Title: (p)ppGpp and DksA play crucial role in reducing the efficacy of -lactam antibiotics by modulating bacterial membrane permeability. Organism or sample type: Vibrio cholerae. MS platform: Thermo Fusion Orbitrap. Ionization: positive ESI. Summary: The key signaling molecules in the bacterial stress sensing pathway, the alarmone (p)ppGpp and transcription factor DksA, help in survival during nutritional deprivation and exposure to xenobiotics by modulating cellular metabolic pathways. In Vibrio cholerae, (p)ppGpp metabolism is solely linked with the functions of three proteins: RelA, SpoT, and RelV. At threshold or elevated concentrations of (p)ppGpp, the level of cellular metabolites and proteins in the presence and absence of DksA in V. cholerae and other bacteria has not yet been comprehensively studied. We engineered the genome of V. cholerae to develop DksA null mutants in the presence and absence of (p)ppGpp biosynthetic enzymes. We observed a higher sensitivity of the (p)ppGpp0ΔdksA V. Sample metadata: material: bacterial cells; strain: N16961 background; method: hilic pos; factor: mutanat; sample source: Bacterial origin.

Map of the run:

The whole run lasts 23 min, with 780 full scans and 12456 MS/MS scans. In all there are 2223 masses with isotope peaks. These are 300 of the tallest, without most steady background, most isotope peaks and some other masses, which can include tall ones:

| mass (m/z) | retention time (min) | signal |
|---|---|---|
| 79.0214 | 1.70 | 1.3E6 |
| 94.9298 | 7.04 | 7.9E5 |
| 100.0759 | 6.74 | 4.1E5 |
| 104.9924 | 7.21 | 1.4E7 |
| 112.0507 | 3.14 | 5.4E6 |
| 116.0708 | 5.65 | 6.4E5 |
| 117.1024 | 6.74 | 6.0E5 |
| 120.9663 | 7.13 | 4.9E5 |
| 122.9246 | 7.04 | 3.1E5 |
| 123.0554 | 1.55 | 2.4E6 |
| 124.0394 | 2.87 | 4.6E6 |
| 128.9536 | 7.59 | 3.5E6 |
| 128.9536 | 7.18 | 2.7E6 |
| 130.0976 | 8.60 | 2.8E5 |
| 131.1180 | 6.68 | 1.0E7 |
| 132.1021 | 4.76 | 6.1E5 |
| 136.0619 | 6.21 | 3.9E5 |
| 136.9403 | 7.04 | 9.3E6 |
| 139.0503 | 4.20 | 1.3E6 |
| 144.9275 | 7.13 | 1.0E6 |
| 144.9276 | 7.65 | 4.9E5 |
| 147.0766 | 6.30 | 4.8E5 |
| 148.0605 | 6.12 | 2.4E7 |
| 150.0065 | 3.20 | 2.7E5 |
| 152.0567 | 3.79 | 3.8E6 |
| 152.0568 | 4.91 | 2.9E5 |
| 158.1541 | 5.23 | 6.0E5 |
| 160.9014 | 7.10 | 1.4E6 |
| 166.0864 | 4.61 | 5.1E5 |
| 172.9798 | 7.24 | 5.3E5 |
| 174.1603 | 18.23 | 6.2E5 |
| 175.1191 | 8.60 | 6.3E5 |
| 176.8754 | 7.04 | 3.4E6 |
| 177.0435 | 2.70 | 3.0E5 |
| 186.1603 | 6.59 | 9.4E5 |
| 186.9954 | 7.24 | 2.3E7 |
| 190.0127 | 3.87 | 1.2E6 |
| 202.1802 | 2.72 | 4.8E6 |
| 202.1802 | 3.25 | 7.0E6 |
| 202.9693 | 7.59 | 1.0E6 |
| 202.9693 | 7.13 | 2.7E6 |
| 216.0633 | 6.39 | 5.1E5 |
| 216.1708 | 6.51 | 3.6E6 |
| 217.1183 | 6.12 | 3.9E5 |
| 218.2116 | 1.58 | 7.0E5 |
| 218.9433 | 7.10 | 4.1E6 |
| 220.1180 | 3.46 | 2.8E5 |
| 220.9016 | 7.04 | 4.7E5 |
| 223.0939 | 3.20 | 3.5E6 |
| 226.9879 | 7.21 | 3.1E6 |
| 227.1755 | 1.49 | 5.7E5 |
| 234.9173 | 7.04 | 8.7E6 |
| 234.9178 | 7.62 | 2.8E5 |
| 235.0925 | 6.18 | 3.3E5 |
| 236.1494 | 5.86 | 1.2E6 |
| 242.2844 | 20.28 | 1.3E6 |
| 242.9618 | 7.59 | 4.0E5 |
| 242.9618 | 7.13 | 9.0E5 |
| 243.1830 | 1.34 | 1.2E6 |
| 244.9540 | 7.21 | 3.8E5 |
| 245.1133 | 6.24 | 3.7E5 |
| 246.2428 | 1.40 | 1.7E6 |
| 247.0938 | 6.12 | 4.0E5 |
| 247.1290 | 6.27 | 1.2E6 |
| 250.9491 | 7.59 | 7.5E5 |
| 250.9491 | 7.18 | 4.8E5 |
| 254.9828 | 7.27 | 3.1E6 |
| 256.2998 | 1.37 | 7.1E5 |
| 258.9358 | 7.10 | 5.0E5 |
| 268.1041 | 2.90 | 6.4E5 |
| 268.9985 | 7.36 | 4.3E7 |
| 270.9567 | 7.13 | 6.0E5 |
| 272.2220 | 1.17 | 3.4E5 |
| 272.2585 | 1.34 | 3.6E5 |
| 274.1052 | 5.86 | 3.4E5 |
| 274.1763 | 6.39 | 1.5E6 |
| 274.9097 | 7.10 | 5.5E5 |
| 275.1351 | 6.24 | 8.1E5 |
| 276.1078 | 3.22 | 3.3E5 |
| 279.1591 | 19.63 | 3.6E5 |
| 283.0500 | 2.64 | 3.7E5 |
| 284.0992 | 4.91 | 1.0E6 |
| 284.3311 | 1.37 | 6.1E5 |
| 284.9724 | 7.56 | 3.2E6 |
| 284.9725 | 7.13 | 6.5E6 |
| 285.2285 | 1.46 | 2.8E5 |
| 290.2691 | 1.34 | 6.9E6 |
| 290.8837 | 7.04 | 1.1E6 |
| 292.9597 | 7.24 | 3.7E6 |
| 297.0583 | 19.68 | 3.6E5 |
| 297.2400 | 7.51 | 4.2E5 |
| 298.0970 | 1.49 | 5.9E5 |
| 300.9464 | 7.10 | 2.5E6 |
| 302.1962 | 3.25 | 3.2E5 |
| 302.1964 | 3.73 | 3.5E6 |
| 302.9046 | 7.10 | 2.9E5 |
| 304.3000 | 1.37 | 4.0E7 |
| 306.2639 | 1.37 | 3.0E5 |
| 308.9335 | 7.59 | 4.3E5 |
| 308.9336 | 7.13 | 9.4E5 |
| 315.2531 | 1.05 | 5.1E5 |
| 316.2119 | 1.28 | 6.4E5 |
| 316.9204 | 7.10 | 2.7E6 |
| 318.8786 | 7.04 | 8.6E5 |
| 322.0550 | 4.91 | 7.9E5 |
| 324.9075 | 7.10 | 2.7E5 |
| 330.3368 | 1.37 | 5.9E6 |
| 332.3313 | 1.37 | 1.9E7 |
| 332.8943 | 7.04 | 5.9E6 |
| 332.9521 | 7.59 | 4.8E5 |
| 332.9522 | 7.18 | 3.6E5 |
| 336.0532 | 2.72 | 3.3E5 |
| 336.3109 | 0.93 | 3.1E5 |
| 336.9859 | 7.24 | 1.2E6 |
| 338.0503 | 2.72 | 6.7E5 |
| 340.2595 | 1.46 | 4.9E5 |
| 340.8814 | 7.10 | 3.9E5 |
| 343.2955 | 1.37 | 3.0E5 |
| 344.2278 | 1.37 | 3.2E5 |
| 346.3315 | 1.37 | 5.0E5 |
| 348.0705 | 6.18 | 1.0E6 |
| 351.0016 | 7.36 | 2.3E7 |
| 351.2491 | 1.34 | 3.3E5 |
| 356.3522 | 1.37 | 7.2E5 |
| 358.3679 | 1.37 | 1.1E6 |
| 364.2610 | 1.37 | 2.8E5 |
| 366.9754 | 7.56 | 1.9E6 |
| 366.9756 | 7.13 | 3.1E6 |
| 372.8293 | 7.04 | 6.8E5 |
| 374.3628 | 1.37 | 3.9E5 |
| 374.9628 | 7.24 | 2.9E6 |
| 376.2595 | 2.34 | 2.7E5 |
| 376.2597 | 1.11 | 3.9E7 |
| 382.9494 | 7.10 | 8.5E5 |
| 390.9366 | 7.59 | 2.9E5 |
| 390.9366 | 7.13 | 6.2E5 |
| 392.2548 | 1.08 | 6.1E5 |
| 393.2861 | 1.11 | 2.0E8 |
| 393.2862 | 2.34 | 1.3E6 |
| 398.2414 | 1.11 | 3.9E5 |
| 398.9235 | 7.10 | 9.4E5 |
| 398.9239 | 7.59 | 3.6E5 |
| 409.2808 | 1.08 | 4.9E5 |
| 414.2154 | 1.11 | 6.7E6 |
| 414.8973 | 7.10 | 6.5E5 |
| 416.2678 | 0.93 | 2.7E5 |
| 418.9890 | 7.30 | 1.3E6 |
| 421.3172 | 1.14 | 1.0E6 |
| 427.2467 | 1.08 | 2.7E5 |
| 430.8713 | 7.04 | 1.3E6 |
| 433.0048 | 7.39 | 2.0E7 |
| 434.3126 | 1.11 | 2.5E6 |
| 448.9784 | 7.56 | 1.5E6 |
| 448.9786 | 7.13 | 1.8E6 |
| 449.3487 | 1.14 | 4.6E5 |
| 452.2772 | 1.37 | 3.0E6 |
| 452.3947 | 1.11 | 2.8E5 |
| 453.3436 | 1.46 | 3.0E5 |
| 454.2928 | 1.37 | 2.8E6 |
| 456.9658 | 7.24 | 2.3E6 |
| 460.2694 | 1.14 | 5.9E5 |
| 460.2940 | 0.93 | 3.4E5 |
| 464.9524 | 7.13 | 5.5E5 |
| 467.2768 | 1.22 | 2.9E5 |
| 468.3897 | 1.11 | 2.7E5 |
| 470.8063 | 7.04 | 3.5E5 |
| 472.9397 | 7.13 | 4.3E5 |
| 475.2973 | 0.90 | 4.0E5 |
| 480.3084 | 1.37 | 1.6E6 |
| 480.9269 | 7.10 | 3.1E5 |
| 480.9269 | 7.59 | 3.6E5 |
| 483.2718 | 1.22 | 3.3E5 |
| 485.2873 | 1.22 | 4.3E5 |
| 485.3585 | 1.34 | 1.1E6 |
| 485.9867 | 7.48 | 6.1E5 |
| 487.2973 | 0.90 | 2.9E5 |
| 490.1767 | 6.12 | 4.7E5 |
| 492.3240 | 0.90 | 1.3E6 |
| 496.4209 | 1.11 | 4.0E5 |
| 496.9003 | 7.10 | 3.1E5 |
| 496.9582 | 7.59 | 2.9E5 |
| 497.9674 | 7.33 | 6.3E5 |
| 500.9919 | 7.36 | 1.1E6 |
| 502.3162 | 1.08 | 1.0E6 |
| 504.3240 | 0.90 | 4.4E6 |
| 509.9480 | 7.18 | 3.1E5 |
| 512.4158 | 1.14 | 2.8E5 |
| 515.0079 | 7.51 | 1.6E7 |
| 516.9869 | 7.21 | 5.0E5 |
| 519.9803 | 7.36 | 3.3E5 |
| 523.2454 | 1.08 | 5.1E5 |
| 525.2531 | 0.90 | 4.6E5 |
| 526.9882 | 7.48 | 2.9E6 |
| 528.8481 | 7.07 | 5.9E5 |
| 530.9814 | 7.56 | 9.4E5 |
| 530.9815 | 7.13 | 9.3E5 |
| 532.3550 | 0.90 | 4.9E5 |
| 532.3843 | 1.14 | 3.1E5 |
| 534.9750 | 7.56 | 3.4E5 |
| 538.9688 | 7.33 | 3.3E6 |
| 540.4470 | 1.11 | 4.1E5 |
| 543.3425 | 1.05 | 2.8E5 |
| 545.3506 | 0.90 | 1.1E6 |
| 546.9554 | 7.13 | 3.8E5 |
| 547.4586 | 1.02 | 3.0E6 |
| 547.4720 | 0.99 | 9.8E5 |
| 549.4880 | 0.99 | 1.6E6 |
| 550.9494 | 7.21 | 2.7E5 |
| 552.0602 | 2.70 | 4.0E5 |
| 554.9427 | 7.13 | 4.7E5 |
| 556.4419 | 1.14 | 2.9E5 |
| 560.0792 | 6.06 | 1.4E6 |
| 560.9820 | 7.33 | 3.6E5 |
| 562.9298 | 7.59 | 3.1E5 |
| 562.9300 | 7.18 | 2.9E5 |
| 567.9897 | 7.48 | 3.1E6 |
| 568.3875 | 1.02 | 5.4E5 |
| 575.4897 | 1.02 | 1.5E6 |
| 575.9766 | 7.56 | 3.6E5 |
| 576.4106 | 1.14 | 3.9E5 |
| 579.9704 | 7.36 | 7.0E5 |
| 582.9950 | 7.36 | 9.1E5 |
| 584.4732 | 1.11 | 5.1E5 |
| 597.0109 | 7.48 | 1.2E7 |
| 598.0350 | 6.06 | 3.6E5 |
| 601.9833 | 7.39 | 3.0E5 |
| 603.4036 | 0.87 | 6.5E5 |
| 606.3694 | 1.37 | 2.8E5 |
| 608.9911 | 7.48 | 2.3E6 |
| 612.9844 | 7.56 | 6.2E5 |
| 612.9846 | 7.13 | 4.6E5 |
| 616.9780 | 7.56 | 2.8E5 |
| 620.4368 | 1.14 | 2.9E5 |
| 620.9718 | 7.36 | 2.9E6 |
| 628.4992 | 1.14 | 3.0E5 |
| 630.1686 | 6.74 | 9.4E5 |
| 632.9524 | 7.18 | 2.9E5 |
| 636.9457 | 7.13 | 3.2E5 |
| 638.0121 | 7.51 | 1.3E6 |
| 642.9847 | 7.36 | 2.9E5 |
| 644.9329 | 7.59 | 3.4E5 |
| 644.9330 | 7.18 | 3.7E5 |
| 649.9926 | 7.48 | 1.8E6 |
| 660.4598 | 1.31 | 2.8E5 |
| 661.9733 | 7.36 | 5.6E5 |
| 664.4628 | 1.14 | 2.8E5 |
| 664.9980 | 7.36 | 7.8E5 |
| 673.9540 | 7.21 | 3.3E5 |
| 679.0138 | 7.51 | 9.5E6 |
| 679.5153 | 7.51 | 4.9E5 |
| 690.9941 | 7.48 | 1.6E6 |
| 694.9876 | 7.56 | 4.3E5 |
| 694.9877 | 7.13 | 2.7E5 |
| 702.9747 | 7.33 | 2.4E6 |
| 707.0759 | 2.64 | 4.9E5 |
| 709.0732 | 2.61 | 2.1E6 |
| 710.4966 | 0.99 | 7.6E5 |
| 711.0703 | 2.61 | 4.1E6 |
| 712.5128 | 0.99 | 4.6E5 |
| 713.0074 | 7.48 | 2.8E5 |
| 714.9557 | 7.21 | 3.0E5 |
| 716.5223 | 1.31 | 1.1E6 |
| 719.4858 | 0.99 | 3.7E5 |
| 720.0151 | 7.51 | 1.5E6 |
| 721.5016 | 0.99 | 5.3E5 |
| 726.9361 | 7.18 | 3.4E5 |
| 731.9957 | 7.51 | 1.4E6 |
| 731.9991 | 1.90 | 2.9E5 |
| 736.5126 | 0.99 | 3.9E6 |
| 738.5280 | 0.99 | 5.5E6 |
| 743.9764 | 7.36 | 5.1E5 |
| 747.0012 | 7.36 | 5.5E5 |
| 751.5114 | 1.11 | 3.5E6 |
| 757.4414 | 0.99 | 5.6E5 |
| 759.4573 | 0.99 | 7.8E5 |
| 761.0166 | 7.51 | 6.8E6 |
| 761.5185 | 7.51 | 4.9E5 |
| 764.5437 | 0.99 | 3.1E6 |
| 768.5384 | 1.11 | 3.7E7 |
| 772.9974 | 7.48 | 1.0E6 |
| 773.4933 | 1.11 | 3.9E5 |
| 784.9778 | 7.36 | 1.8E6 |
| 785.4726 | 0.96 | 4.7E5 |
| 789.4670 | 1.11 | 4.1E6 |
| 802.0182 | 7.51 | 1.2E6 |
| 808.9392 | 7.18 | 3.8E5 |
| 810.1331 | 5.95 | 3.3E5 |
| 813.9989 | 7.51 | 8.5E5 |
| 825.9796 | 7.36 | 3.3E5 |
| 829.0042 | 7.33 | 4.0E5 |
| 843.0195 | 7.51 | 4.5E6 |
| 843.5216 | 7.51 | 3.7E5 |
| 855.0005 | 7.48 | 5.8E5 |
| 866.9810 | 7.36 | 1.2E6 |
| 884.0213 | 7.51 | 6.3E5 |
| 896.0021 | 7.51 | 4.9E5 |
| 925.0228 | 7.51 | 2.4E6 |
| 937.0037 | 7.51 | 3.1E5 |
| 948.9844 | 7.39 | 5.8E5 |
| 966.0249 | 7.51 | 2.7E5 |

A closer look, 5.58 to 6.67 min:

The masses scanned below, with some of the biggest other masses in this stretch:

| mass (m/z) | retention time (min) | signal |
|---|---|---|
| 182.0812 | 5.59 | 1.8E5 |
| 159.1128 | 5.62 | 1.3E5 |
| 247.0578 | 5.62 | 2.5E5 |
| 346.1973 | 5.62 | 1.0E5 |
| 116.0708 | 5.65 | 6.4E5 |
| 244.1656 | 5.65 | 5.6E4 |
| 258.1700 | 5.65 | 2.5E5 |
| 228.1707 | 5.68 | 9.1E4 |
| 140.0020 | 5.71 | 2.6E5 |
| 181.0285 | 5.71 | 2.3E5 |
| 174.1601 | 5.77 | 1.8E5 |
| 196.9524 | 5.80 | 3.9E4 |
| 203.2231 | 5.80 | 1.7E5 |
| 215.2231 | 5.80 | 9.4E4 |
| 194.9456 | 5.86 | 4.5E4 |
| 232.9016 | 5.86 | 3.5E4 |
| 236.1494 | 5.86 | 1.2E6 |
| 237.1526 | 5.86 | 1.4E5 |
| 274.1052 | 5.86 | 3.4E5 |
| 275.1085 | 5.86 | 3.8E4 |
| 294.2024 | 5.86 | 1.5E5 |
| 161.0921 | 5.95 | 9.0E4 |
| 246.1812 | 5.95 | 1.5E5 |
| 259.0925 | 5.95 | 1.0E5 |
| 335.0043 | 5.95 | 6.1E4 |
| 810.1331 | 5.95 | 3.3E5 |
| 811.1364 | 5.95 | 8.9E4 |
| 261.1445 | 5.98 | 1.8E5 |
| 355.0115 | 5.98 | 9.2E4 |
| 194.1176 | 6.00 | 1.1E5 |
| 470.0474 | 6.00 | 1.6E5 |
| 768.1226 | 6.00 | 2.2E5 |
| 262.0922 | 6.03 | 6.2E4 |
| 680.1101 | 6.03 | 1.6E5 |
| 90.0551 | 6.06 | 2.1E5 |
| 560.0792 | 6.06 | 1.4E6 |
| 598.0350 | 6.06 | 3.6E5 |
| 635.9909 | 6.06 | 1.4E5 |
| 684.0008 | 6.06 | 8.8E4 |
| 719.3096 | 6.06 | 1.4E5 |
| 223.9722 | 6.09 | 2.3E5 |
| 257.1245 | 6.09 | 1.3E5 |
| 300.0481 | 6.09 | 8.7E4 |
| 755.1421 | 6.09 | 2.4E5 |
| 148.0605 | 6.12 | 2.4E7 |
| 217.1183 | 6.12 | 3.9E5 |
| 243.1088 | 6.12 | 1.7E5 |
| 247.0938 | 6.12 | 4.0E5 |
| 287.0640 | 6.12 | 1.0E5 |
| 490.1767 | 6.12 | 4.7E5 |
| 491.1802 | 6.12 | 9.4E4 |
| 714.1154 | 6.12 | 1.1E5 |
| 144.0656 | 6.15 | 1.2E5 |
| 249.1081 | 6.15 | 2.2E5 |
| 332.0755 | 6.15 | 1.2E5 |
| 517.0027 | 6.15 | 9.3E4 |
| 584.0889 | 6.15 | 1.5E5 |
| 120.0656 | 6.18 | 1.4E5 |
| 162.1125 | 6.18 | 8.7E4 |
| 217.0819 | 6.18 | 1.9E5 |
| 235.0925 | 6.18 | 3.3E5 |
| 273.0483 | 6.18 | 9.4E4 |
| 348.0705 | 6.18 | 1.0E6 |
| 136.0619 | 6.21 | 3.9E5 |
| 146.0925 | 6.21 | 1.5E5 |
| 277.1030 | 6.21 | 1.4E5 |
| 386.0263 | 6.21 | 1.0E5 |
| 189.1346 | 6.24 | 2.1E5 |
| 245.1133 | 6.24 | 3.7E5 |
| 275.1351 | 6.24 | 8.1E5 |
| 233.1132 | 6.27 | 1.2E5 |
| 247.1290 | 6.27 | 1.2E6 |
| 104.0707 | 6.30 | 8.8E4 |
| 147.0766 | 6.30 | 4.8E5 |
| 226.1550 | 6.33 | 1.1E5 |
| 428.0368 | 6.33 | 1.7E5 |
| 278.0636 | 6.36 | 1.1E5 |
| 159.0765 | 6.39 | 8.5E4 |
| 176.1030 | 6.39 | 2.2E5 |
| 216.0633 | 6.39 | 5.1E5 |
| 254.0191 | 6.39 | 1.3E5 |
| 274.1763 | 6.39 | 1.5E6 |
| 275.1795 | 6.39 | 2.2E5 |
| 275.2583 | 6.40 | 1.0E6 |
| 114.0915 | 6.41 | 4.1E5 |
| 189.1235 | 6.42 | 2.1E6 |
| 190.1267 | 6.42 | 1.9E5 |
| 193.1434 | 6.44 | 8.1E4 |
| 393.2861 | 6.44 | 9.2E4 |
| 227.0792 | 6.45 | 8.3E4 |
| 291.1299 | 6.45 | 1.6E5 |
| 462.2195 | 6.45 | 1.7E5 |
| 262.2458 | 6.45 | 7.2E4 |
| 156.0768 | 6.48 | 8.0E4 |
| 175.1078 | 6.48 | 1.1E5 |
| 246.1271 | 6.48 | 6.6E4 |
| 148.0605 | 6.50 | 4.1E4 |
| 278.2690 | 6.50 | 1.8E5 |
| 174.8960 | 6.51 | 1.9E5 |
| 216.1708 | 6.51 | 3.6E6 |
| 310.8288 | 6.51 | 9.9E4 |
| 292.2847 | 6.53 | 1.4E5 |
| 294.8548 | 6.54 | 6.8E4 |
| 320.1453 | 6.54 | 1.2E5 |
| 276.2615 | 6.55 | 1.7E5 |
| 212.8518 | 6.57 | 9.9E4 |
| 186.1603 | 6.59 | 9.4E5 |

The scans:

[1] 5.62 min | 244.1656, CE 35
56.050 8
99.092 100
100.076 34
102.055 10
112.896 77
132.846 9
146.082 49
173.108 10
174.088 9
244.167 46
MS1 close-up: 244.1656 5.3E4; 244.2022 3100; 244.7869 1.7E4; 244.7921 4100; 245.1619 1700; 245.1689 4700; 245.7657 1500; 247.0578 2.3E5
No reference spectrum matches. Formula: undetermined.

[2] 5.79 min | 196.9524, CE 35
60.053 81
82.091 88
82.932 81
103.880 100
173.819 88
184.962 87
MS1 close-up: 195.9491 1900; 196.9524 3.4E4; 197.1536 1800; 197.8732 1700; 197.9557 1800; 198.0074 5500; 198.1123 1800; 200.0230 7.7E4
Likely inorganic or metal-containing ion.

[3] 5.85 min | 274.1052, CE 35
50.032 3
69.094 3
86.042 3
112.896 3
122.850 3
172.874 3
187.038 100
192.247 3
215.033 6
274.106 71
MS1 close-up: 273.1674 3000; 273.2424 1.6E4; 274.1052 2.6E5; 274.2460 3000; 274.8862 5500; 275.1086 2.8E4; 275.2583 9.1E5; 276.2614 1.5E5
Likely C[N+](C)(C)C(CCOCC(O)CO)C(=O)[O-] (C10H21NO5, [M+K]+). Another ion of the same compound would help confirm this.
Fragment ions: m/z 274.106 C10H21KNO5+ (precursor); m/z 215.033 C7H12KO5+ (C3H9N lost); m/z 187.038 C6H12KO4+ (C4H9NO lost)

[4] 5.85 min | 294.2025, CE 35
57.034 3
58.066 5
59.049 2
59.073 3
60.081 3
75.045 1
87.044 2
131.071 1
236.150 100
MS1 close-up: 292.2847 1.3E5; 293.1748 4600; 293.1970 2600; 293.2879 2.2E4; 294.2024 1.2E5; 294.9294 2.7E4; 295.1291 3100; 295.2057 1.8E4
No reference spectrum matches. Formula candidates: C12H28N3O5+, score 0.86. Top candidate: [M+H]+ of C12H27N3O5. Under C12H28N3O5+: fragment formulas: 236.150 C10H22NO5+, 58.066 C3H8N+.

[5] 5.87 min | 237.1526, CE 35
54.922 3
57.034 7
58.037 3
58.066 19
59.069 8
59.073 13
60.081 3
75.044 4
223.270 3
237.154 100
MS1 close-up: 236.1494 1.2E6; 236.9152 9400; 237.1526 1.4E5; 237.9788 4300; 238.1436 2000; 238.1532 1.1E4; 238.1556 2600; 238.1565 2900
The ion is C10H22NO5+. The selected precursor is its M+1 isotope peak.

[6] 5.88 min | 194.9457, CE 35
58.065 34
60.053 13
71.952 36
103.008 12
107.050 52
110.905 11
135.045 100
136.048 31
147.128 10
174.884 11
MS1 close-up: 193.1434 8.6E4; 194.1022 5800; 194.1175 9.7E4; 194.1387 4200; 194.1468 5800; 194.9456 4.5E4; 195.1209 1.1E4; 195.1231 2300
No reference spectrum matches. Formula: undetermined.

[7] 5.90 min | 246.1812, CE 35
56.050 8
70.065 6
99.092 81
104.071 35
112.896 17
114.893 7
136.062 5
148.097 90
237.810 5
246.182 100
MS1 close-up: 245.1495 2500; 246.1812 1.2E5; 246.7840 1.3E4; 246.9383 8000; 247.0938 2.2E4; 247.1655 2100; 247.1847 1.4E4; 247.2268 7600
Tentative composition C11H24N3O3+. Another ion of the same compound would help confirm this.
Fragment ions: m/z 246.182 C11H24N3O3+ (precursor); m/z 148.097 C6H14NO3+ (C5H10N2 lost); m/z 104.071 C4H10NO2+; m/z 99.092 C5H11N2+; m/z 70.065 C4H8N+; m/z 56.050 C3H6N+

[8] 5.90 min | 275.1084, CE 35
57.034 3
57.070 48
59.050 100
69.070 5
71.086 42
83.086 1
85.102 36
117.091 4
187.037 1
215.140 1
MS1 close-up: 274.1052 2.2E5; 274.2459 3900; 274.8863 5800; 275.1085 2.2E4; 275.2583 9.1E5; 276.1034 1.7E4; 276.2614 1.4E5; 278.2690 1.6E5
Tentative composition C13H17NNaO4+. The selected precursor is its M+1 isotope peak. The spectrum may be mixed.

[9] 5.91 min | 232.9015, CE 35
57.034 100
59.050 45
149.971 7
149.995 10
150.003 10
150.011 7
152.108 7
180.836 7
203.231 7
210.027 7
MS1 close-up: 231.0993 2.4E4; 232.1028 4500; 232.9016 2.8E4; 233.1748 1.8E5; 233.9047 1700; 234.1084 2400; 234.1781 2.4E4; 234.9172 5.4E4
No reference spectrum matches. Formula: undetermined. The spectrum may be mixed.

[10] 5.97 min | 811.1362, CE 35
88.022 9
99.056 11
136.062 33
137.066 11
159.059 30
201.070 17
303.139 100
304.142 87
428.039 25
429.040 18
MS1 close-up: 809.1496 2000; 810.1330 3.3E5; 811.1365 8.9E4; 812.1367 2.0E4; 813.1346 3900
Likely Acetyl-CoA, CC(=O)SCCNC(=O)CCNC(=O)C(O)C(C)(C)COP(=O)(O)OP(=O)(O)OCC1OC(n2cnc3c(N)ncnc32)C(O)C1OP(=O)(O)O (C23H38N7O17P3S, [M+H]+). Class: Fatty Acyls. The selected precursor is its M+1 isotope peak.

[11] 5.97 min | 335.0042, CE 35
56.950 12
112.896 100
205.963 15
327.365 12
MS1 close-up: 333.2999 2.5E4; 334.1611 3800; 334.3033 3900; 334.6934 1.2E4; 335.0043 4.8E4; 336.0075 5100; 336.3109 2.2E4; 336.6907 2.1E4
Likely inorganic or metal-containing ion.

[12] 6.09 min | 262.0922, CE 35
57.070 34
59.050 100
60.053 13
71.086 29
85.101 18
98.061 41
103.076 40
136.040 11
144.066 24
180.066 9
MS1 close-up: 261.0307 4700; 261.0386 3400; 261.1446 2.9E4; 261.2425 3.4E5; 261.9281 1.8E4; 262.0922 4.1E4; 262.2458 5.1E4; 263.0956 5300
Likely 2-(3-carboxypropanoylamino)hexanedioic acid, O=C(O)CCCC(NC(=O)CCC(=O)O)C(=O)O (C10H15NO7, [M+H]+). Class: Carboxylic acids and derivatives. The spectrum may be mixed.
Chance of each structure for C10H15NO7 [M+H]+: 2-(3-carboxypropanoylamino)hexanedioic acid, O=C(O)CCCC(NC(=O)CCC(=O)O)C(=O)O: 73%; something else: 27%
Fragment ions: m/z 180.066 C9H10NO3+; m/z 144.066 C6H10NO3+; m/z 136.040 C7H6NO2+; m/z 103.076 C5H11O2+; m/z 98.061 C5H8NO+; m/z 85.101 C6H13+; m/z 71.086 C5H11+; m/z 59.050 C3H7O+; m/z 57.070 C4H9+

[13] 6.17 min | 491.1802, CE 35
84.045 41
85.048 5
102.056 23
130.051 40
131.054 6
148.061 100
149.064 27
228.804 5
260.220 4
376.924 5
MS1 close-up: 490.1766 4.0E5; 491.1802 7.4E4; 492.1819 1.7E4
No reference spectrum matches. Formula: undetermined.

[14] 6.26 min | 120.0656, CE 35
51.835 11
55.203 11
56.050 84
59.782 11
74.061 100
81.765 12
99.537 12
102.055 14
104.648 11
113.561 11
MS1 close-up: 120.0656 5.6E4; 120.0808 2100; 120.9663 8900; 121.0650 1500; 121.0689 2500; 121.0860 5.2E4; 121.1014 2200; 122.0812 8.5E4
Ion C4H10NO3+, likely [M+H]+ of C4H9NO3; structure open. Class: Carboxylic acids and derivatives.
Chance of each structure for C4H9NO3 [M+H]+: threonine, CC(O)C(N)C(=O)O: 16%; something else: 84%
Fragment ions: m/z 102.055 C4H8NO2+ (H2O lost); m/z 74.061 C3H8NO+ (CH2O2 lost); m/z 56.050 C3H6N+ (CH2O2 + H2O lost)

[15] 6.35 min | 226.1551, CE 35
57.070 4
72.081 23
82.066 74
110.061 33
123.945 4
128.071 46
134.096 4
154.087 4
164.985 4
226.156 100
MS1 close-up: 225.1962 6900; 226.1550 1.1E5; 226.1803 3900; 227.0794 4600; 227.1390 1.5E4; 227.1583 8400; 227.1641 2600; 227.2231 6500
Tentative composition C11H20N3O2+.
Chance of each structure for C11H16N2O2 [M+NH4]+: Pilocarpine, CCC1C(=O)OCC1Cc1cncn1C: 10%; something else: 90%
Fragment ions: m/z 226.156 C11H20N3O2+ (precursor); m/z 154.087 C8H12NO2+ (C3H8N2 lost); m/z 134.096 C9H12N+ (C2H8N2O2 lost); m/z 128.071 C6H10NO2+ (C5H10N2 lost); m/z 110.061 C6H8NO+; m/z 82.066 C5H8N+; m/z 72.081 C4H10N+; m/z 57.070 C4H9+

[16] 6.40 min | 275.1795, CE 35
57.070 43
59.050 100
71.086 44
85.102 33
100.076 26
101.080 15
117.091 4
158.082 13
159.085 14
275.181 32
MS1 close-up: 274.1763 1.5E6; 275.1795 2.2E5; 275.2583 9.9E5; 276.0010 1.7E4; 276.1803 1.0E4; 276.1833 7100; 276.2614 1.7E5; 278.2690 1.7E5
Ion C12H24N3O4+, likely [M+H]+ of C12H23N3O4; structure open. The selected precursor is its M+1 isotope peak. The spectrum may be mixed.

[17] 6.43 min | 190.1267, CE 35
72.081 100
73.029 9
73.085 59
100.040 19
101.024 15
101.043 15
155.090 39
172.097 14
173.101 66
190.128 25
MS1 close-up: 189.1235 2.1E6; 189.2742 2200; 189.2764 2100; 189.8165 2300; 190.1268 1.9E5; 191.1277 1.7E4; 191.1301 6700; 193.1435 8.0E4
The ion is C8H17N2O3+. The selected precursor is its M+1 isotope peak.

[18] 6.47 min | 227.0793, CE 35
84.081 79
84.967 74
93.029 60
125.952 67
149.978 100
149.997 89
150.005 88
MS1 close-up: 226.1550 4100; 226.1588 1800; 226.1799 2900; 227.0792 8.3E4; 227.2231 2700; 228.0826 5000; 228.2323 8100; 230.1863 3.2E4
The ion is C8H16KN2O3+. Another ion of the same compound would help confirm this. Some main peaks are unassigned, so the spectrum may be mixed.

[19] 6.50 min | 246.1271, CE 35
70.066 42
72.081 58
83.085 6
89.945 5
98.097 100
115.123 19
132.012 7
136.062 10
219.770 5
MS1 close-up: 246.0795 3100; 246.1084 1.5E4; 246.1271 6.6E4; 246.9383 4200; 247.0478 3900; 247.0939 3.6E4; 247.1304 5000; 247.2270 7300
Tentative composition C10H20N3O2S+.
Fragment ions: m/z 132.012 C4H6NO2S+; m/z 115.123 C6H15N2+; m/z 98.097 C6H12N+; m/z 72.081 C4H10N+; m/z 70.066 C4H8N+

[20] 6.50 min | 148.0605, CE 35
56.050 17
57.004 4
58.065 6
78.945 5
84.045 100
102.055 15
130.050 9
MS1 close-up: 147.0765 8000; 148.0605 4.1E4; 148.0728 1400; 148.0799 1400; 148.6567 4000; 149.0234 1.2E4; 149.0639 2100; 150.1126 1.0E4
glutamic acid, NC(CCC(=O)O)C(=O)O; C5H9NO4, [M+H]+. No standard was run.
Chance of each structure for C5H9NO4 [M+H]+: glutamic acid, NC(CCC(=O)O)C(=O)O: 92%; something else: 8%
Fragment ions: m/z 130.050 C5H8NO3+ (H2O lost); m/z 102.055 C4H8NO2+ (CH2O2 lost); m/z 84.045 C4H6NO+ (CH2O2 + H2O lost); m/z 58.065 C3H8N+ (C2H2O4 lost); m/z 56.050 C3H6N+ (C2H4O4 lost)

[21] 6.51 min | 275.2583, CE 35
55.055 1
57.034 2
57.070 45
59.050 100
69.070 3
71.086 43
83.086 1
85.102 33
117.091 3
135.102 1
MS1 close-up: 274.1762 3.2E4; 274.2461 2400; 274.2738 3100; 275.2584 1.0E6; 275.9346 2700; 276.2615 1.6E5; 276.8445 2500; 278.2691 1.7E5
Ion C16H35O3+, likely [M+H]+ of C16H34O3; structure open.
Chance of each structure for C16H34O3 [M+H]+: 1-(1-decoxypropan-2-yloxy)propan-2-ol, CCCCCCCCCCOCC(C)OCC(C)O: 11%; CC(C)CCCC(C)CCOCC(C)OCC(C)O (in silico): 8%; something else: 81%
Fragment ions: m/z 85.102 C6H13+; m/z 71.086 C5H11+; m/z 59.050 C3H7O+; m/z 57.070 C4H9+

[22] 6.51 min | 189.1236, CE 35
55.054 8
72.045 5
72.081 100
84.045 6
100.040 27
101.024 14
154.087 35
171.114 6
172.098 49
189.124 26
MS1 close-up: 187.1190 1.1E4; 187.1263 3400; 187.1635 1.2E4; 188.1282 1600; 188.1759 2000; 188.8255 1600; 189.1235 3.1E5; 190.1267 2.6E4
C8H16N2O3, [M+H]+, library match (level 2). SMILES NCCCCNC(=O)CCC(=O)O No standard was run, so an isomer is possible.
Fragment ions: m/z 189.124 C8H17N2O3+ (precursor); m/z 172.098 C8H14NO3+ (NH3 lost); m/z 154.087 C8H12NO2+ (H2O + NH3 lost); m/z 101.024 C4H5O3+ (C4H12N2 lost); m/z 100.040 C4H6NO2+ (C4H11NO lost); m/z 84.045 C4H6NO+; m/z 72.081 C4H10N+; m/z 72.045 C3H6NO+; m/z 55.054 C4H7+

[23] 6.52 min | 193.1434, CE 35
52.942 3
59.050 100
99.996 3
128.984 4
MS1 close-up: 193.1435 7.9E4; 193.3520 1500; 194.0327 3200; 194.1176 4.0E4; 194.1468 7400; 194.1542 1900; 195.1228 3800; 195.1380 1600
The ion is C9H21O4+.
Fragment ions: m/z 59.050 C3H7O+

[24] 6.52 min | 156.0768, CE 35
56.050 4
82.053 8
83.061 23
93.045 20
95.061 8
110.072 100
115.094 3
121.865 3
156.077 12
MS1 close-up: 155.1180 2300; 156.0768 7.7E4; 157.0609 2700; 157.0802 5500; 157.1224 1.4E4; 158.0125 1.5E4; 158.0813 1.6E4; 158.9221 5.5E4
[M+H]+, C6H9N3O2, c1nc[nH]c1CC(N)C(=O)O, histidine [level 2].
Fragment ions: m/z 156.077 C6H10N3O2+ (precursor); m/z 110.072 C5H8N3+ histidine immonium; m/z 95.061 C5H7N2+ (CH3NO2 lost); m/z 93.045 C5H5N2+ (CH5NO2 lost); m/z 83.061 C4H7N2+ (C2H3NO2 lost)

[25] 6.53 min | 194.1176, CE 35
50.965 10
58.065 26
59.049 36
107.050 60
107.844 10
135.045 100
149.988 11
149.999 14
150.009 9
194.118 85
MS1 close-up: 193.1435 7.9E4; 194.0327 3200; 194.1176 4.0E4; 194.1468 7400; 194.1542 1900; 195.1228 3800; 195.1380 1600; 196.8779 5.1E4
The ion is C11H16NO2+.
Chance of each structure for C11H16NO2 [M]+: (4-carboxyphenyl)methyl-trimethylazanium, C[N+](C)(C)Cc1ccc(C(=O)O)cc1: 33%; something else: 67%
Fragment ions: m/z 194.118 C11H16NO2+ (precursor); m/z 135.045 C8H7O2+ (C3H9N lost); m/z 107.050 C7H7O+ (C4H9NO lost); m/z 59.049 C3H7O+; m/z 58.065 C3H8N+

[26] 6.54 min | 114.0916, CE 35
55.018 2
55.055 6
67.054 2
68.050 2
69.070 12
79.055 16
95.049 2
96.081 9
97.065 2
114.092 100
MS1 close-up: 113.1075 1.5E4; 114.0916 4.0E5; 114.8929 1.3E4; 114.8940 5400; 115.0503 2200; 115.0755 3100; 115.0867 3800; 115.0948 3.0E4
The ion is C6H12NO+.
Fragment ions: m/z 114.092 C6H12NO+ (precursor); m/z 97.065 C6H9O+ (NH3 lost); m/z 96.081 C6H10N+ (H2O lost); m/z 79.055 C6H7+ (H2O + NH3 lost); m/z 69.070 C5H9+ (CH3NO lost); m/z 68.050 C4H6N+ (C2H6O lost); m/z 67.054 C5H7+ (CH5NO lost); m/z 55.055 C4H7+ (C2H5NO lost); m/z 55.018 C3H3O+ (C3H9N lost)

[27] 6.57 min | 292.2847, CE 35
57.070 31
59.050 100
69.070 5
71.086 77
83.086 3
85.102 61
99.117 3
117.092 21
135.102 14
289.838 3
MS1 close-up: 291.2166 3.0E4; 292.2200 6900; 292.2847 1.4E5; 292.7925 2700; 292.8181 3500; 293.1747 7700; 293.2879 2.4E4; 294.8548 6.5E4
Ion C16H38NO3+, likely [M+NH4]+ of C16H34O3; structure open.
Fragment ions: m/z 135.102 C6H15O3+; m/z 117.092 C6H13O2+; m/z 85.102 C6H13+; m/z 71.086 C5H11+; m/z 69.070 C5H9+; m/z 59.050 C3H7O+; m/z 57.070 C4H9+

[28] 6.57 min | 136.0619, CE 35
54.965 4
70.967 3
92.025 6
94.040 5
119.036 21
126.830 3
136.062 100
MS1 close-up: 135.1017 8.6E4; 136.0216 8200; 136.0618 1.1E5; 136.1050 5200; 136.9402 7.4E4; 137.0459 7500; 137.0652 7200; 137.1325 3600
The ion is C5H6N5+.
Fragment ions: m/z 136.062 C5H6N5+ (precursor); m/z 119.036 C5H3N4+ (NH3 lost); m/z 94.040 C4H4N3+ (CH2N2 lost); m/z 92.025 C4H2N3+ (CH4N2 lost)

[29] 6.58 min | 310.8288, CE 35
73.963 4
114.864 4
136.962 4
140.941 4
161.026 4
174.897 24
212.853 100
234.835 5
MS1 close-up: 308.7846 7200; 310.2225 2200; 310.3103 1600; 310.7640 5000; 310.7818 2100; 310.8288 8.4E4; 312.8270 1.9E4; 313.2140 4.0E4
Likely inorganic or metal-containing ion. This scan alone may not settle the call.

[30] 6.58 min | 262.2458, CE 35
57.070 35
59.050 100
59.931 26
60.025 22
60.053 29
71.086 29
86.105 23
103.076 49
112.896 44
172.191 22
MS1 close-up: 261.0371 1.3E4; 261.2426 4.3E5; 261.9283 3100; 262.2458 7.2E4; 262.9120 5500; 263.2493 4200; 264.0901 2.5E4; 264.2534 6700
[M+H]+ of C15H32O3; a weak lead is 1-[2-(2-methoxyethoxy)ethoxy]decane, CCCCCCCCCCOCCOCCOC or something close to it. Class: Organooxygen compounds. The selected precursor is its M+1 isotope peak.

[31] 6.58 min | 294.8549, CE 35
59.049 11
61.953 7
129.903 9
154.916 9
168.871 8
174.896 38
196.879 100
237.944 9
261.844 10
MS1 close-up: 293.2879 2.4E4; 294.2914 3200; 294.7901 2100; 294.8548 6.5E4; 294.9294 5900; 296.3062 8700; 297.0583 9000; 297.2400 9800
Likely inorganic or metal-containing ion. This scan alone may not settle the call.

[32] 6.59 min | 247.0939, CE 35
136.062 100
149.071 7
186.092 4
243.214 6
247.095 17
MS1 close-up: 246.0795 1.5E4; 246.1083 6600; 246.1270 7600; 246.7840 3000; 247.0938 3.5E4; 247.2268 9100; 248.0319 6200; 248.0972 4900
The ion is C10H11N6O2+.
Chance of each structure for C10H11N6O2 [M]+: COc1cc(C[n+]2cnc(N)c3[nH]cnc32)on1: 10%; something else: 90%
Fragment ions: m/z 247.095 C10H11N6O2+ (precursor); m/z 149.071 C8H9N2O+ (C2H2N4O lost); m/z 136.062 C5H6N5+

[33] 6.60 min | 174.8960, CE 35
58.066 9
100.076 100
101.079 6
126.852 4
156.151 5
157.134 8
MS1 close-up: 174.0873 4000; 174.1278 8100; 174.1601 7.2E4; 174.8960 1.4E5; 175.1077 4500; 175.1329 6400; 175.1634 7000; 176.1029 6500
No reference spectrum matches. Formula: undetermined.

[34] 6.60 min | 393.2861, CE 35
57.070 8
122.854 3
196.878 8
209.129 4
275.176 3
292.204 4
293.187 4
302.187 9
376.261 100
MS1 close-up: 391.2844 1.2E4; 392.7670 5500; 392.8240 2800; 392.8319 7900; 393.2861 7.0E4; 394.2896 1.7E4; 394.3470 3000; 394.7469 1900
[M+NH4]+ of C21H33N3O3; a weak lead is CC(C)(C)C(=O)Nc1cc(NC(=O)C(C)(C)C)cc(NC(=O)C(C)(C)C)c1 or something close to it.
Chance of each structure for C21H33N3O3 [M+NH4]+: CC(C)(C)C(=O)Nc1cc(NC(=O)C(C)(C)C)cc(NC(=O)C(C)(C)C)c1: 36%; something else: 64%
Fragment ions: m/z 376.261 C21H34N3O3+ (NH3 lost); m/z 209.129 C11H17N2O2+; m/z 57.070 C4H9+

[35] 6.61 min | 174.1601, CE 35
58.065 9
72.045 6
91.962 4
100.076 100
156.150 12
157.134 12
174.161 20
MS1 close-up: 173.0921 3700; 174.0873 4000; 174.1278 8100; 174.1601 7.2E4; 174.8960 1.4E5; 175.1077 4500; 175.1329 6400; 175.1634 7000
[M+H]+ of C8H19N3O; a weak lead is N-[3-(3-aminopropylamino)propyl]acetamide, CC(=O)NCCCNCCCN or something close to it. The spectrum may be mixed.
Chance of each structure for C8H19N3O [M+H]+: N-[3-(3-aminopropylamino)propyl]acetamide, CC(=O)NCCCNCCCN: 38%; something else: 62%
Fragment ions: m/z 174.161 C8H20N3O+ (precursor); m/z 157.134 C8H17N2O+ (NH3 lost); m/z 156.150 C8H18N3+ (H2O lost); m/z 100.076 C5H10NO+ (C3H10N2 lost); m/z 72.045 C3H6NO+; m/z 58.065 C3H8N+

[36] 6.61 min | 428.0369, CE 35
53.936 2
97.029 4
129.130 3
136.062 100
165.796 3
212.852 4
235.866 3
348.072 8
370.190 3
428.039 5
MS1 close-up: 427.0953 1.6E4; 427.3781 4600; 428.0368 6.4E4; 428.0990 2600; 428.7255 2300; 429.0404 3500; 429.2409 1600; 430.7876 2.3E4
Tentatively Adenosine 5'-diphosphate, Nc1ncnc2c1ncn2C1OC(COP(=O)(O)OP(=O)(O)O)C(O)C1O (C10H15N5O10P2, [M+H]+). Class: Purine nucleotides.
Chance of each structure for C10H15N5O10P2 [M+H]+: Adenosine 5'-diphosphate, Nc1ncnc2c1ncn2C1OC(COP(=O)(O)OP(=O)(O)O)C(O)C1O: 69%; Adenosine 3',5'-diphosphate, Nc1ncnc2c1ncn2C1OC(COP(=O)(O)O)C(OP(=O)(O)O)C1O: 5%; something else: 26%
Fragment ions: m/z 428.039 C10H16N5O10P2+ (precursor); m/z 348.072 C10H15N5O7P+ (HPO3 lost); m/z 136.062 C5H6N5+

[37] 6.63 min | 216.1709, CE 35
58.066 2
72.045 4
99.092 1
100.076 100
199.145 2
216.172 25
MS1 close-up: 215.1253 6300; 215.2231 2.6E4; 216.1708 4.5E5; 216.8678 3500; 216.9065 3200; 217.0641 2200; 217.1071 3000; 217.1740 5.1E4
The ion is C10H22N3O2+.
Fragment ions: m/z 216.172 C10H22N3O2+ (precursor); m/z 100.076 C5H10NO+

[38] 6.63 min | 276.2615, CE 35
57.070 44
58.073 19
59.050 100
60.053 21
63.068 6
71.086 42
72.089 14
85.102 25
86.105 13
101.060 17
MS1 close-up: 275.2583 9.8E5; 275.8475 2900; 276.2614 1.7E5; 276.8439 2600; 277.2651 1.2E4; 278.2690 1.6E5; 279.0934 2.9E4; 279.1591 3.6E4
Ion C16H35O3+, likely [M+H]+ of C16H34O3; structure open. The selected precursor is its M+1 isotope peak.

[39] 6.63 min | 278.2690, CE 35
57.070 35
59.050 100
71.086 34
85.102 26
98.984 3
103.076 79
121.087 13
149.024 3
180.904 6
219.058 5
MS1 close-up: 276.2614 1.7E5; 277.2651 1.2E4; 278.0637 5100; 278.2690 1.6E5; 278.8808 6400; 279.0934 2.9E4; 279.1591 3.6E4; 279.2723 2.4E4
[M+NH4]+ of C15H32O3; a weak lead is 1-[2-(2-methoxyethoxy)ethoxy]decane, CCCCCCCCCCOCCOCCOC or something close to it. Class: Organooxygen compounds.
Fragment ions: m/z 121.087 C5H13O3+; m/z 103.076 C5H11O2+; m/z 85.102 C6H13+; m/z 71.086 C5H11+; m/z 59.050 C3H7O+; m/z 57.070 C4H9+

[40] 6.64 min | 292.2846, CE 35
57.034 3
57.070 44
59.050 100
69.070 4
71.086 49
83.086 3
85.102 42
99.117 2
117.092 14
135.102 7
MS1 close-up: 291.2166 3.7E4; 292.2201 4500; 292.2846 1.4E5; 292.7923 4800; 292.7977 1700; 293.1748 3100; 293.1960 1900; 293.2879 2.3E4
Ion C16H38NO3+, likely [M+NH4]+ of C16H34O3; structure open.
Fragment ions: m/z 135.102 C6H15O3+; m/z 117.092 C6H13O2+; m/z 85.102 C6H13+; m/z 71.086 C5H11+; m/z 69.070 C5H9+; m/z 59.050 C3H7O+; m/z 57.070 C4H9+

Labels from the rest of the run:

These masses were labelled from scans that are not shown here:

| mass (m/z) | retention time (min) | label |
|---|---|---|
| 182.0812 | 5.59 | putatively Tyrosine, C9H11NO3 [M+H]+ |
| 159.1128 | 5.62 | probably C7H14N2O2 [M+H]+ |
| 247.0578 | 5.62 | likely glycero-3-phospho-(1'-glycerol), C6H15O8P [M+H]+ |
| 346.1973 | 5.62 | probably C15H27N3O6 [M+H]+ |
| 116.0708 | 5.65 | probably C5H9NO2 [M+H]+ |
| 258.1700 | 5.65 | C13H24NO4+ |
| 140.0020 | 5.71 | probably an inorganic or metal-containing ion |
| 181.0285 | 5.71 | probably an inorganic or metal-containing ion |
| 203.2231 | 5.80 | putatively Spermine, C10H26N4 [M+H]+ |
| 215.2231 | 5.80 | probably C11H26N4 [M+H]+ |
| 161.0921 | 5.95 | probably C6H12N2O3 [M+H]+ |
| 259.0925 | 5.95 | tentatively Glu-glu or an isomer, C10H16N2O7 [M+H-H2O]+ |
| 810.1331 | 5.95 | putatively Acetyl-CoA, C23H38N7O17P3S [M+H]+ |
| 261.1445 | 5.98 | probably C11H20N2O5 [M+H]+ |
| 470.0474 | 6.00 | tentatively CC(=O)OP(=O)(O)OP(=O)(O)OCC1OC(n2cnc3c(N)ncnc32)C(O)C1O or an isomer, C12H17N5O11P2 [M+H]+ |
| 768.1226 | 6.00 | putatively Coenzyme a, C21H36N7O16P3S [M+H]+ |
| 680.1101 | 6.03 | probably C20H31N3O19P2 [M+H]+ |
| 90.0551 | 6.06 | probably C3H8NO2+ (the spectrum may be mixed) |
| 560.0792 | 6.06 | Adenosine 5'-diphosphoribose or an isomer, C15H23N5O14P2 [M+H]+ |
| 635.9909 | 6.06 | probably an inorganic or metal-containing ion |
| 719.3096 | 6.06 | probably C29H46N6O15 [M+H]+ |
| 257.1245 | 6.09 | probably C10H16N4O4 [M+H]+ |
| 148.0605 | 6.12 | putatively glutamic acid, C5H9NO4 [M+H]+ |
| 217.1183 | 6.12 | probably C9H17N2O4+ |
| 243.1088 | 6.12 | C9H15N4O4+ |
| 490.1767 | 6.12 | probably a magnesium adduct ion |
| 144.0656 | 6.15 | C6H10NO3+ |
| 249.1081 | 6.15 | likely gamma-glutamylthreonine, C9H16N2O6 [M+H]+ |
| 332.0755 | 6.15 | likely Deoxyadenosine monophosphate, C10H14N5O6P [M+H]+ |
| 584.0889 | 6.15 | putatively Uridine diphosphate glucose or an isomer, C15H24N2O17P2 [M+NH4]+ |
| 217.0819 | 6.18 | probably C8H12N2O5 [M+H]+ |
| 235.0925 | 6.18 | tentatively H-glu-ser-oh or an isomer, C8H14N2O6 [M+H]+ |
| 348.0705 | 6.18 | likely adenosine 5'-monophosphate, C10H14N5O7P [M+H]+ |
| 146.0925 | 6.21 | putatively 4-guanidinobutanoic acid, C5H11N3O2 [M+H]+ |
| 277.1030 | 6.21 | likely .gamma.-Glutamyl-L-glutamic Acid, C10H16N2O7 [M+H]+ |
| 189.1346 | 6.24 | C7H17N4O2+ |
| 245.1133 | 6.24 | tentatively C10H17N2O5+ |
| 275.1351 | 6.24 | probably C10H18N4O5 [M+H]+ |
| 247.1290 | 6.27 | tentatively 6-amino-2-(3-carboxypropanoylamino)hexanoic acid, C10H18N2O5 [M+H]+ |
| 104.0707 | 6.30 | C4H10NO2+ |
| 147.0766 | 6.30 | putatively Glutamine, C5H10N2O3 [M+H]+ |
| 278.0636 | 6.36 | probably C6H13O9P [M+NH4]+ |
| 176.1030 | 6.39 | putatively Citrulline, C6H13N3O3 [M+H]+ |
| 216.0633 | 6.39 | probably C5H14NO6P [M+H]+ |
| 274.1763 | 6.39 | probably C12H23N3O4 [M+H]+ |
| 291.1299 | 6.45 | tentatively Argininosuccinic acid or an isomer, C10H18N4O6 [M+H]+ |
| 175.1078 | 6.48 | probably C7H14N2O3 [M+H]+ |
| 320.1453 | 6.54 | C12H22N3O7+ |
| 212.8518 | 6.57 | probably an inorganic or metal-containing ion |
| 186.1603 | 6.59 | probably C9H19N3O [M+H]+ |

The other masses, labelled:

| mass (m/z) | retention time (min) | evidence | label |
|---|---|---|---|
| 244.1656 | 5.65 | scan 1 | unassigned |
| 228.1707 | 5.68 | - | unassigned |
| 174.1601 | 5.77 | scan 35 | tentatively N-[3-(3-aminopropylamino)propyl]acetamide or an isomer, C8H19N3O [M+H]+ (the spectrum may be mixed) |
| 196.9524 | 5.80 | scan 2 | probably an inorganic or metal-containing ion |
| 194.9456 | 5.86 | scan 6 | unassigned |
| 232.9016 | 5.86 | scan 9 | unassigned |
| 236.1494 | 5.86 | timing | probably [M+H]+ of the molecule that gives 274.1052 (likely C[N+](C)(C)C(CCOCC(O)CO)C(=O)[O-]) |
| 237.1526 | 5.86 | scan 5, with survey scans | probably an isotope peak of 236.1494 |
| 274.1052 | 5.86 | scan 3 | likely C[N+](C)(C)C(CCOCC(O)CO)C(=O)[O-], C10H21NO5 [M+K]+ |
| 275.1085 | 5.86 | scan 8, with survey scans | probably an isotope peak of 274.1052 |
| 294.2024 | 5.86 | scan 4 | unassigned |
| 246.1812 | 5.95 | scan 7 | tentatively C11H24N3O3+ |
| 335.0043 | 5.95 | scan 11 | probably an inorganic or metal-containing ion |
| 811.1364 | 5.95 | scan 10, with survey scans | probably an isotope peak of 810.1331 |
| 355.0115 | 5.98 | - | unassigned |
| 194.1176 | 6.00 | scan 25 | C11H16NO2+ |
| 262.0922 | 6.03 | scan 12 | likely 2-(3-carboxypropanoylamino)hexanedioic acid, C10H15NO7 [M+H]+ (the spectrum may be mixed) |
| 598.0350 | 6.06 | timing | probably [M+K]+ of the molecule that gives 560.0792 (Adenosine 5'-diphosphoribose or an isomer) |
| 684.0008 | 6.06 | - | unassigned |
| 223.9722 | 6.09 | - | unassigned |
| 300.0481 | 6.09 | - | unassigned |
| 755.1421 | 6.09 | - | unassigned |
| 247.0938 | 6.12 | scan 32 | C10H11N6O2+ |
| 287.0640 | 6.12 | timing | probably [M+K]+ of the molecule that gives 249.1081 (likely gamma-glutamylthreonine) |
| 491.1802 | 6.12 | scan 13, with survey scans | probably an isotope peak of 490.1767 |
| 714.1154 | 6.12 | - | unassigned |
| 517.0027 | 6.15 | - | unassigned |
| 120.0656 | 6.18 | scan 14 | probably C4H9NO3 [M+H]+ |
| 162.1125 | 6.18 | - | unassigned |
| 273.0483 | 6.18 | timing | probably [M+K]+ of the molecule that gives 235.0925 (tentatively H-glu-ser-oh or an isomer) |
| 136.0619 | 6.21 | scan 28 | C5H6N5+ |
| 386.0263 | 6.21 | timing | probably [M+K]+ of the molecule that gives 348.0705 (likely adenosine 5'-monophosphate) |
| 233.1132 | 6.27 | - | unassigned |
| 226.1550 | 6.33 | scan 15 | tentatively C11H20N3O2+ |
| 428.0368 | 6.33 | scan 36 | tentatively Adenosine 5'-diphosphate, C10H15N5O10P2 [M+H]+ |
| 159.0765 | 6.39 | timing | probably [M+H-NH3]+ of the molecule that gives 176.1030 (putatively Citrulline) |
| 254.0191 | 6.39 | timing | probably [M+K]+ of the molecule that gives 216.0633 (C5H14NO6P) |
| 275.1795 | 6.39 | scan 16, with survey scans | probably an isotope peak of 274.1763 |
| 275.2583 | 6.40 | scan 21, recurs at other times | probably C16H34O3 [M+H]+ (perhaps background, or a peak's tail) |
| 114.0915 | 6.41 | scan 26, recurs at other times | C6H12NO+ (perhaps background, or a peak's tail) |
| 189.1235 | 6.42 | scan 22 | putatively NCCCCNC(=O)CCC(=O)O, C8H16N2O3 [M+H]+ |
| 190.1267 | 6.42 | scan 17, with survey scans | probably an isotope peak of 189.1235 |
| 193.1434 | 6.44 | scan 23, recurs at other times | C9H21O4+ (perhaps background, or a peak's tail) |
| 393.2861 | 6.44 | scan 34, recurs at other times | tentatively CC(C)(C)C(=O)Nc1cc(NC(=O)C(C)(C)C)cc(NC(=O)C(C)(C)C)c1 or an isomer, C21H33N3O3 [M+NH4]+, usually a lab contaminant (perhaps background, or a peak's tail) |
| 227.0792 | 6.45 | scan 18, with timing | probably [M+K]+ of the molecule that gives 189.1235 (putatively NCCCCNC(=O)CCC(=O)O) |
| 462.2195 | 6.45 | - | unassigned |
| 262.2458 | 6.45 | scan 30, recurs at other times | perhaps an isotope peak of C15H33O3+ (perhaps background, or a peak's tail) |
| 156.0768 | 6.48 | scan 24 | putatively histidine, C6H9N3O2 [M+H]+ |
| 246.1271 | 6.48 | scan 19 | tentatively C10H20N3O2S+ |
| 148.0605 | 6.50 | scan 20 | glutamic acid, C5H9NO4 [M+H]+ |
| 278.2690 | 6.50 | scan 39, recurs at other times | tentatively 1-[2-(2-methoxyethoxy)ethoxy]decane or an isomer, C15H32O3 [M+NH4]+, usually a lab contaminant (perhaps background, or a peak's tail) |
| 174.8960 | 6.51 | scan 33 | unassigned |
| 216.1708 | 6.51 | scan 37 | C10H22N3O2+ |
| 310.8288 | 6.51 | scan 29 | probably an inorganic or metal-containing ion |
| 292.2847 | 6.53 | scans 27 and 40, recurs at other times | probably C16H34O3 [M+NH4]+ (perhaps background, or a peak's tail) |
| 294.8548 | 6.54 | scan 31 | probably an inorganic or metal-containing ion |
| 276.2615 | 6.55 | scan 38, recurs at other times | perhaps an isotope peak of C16H35O3+ (perhaps background, or a peak's tail) |

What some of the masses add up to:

- At 5.86 min, 2 masses probably come from one molecule, likely C[N+](C)(C)C(CCOCC(O)CO)C(=O)[O-] (C10H21NO5): 274.1052 [M+K]+ and 236.1494 [M+H]+.
- At 6.06 min, 2 masses probably come from one molecule, Adenosine 5'-diphosphoribose or an isomer (C15H23N5O14P2): 560.0792 [M+H]+ and 598.0350 [M+K]+.
- At 6.15 min, 2 masses probably come from one molecule, likely gamma-glutamylthreonine (C9H16N2O6): 249.1081 [M+H]+ and 287.0640 [M+K]+.
- At 6.18 min, 2 masses probably come from one molecule, likely adenosine 5'-monophosphate (C10H14N5O7P): 348.0705 [M+H]+ and 386.0263 [M+K]+.
- At 6.18 min, 2 masses probably come from one molecule, tentatively H-glu-ser-oh or an isomer (C8H14N2O6): 235.0925 [M+H]+ and 273.0483 [M+K]+.
- At 6.39 min, 2 masses probably come from one molecule, putatively Citrulline (C6H13N3O3): 176.1030 [M+H]+ and 159.0765 [M+H-NH3]+.
- At 6.39 min, 2 masses probably come from one molecule, C5H14NO6P: 216.0633 [M+H]+ and 254.0191 [M+K]+.
- At 6.42 min, 2 masses probably come from one molecule, putatively NCCCCNC(=O)CCC(=O)O (C8H16N2O3): 189.1235 [M+H]+ and 227.0792 [M+K]+.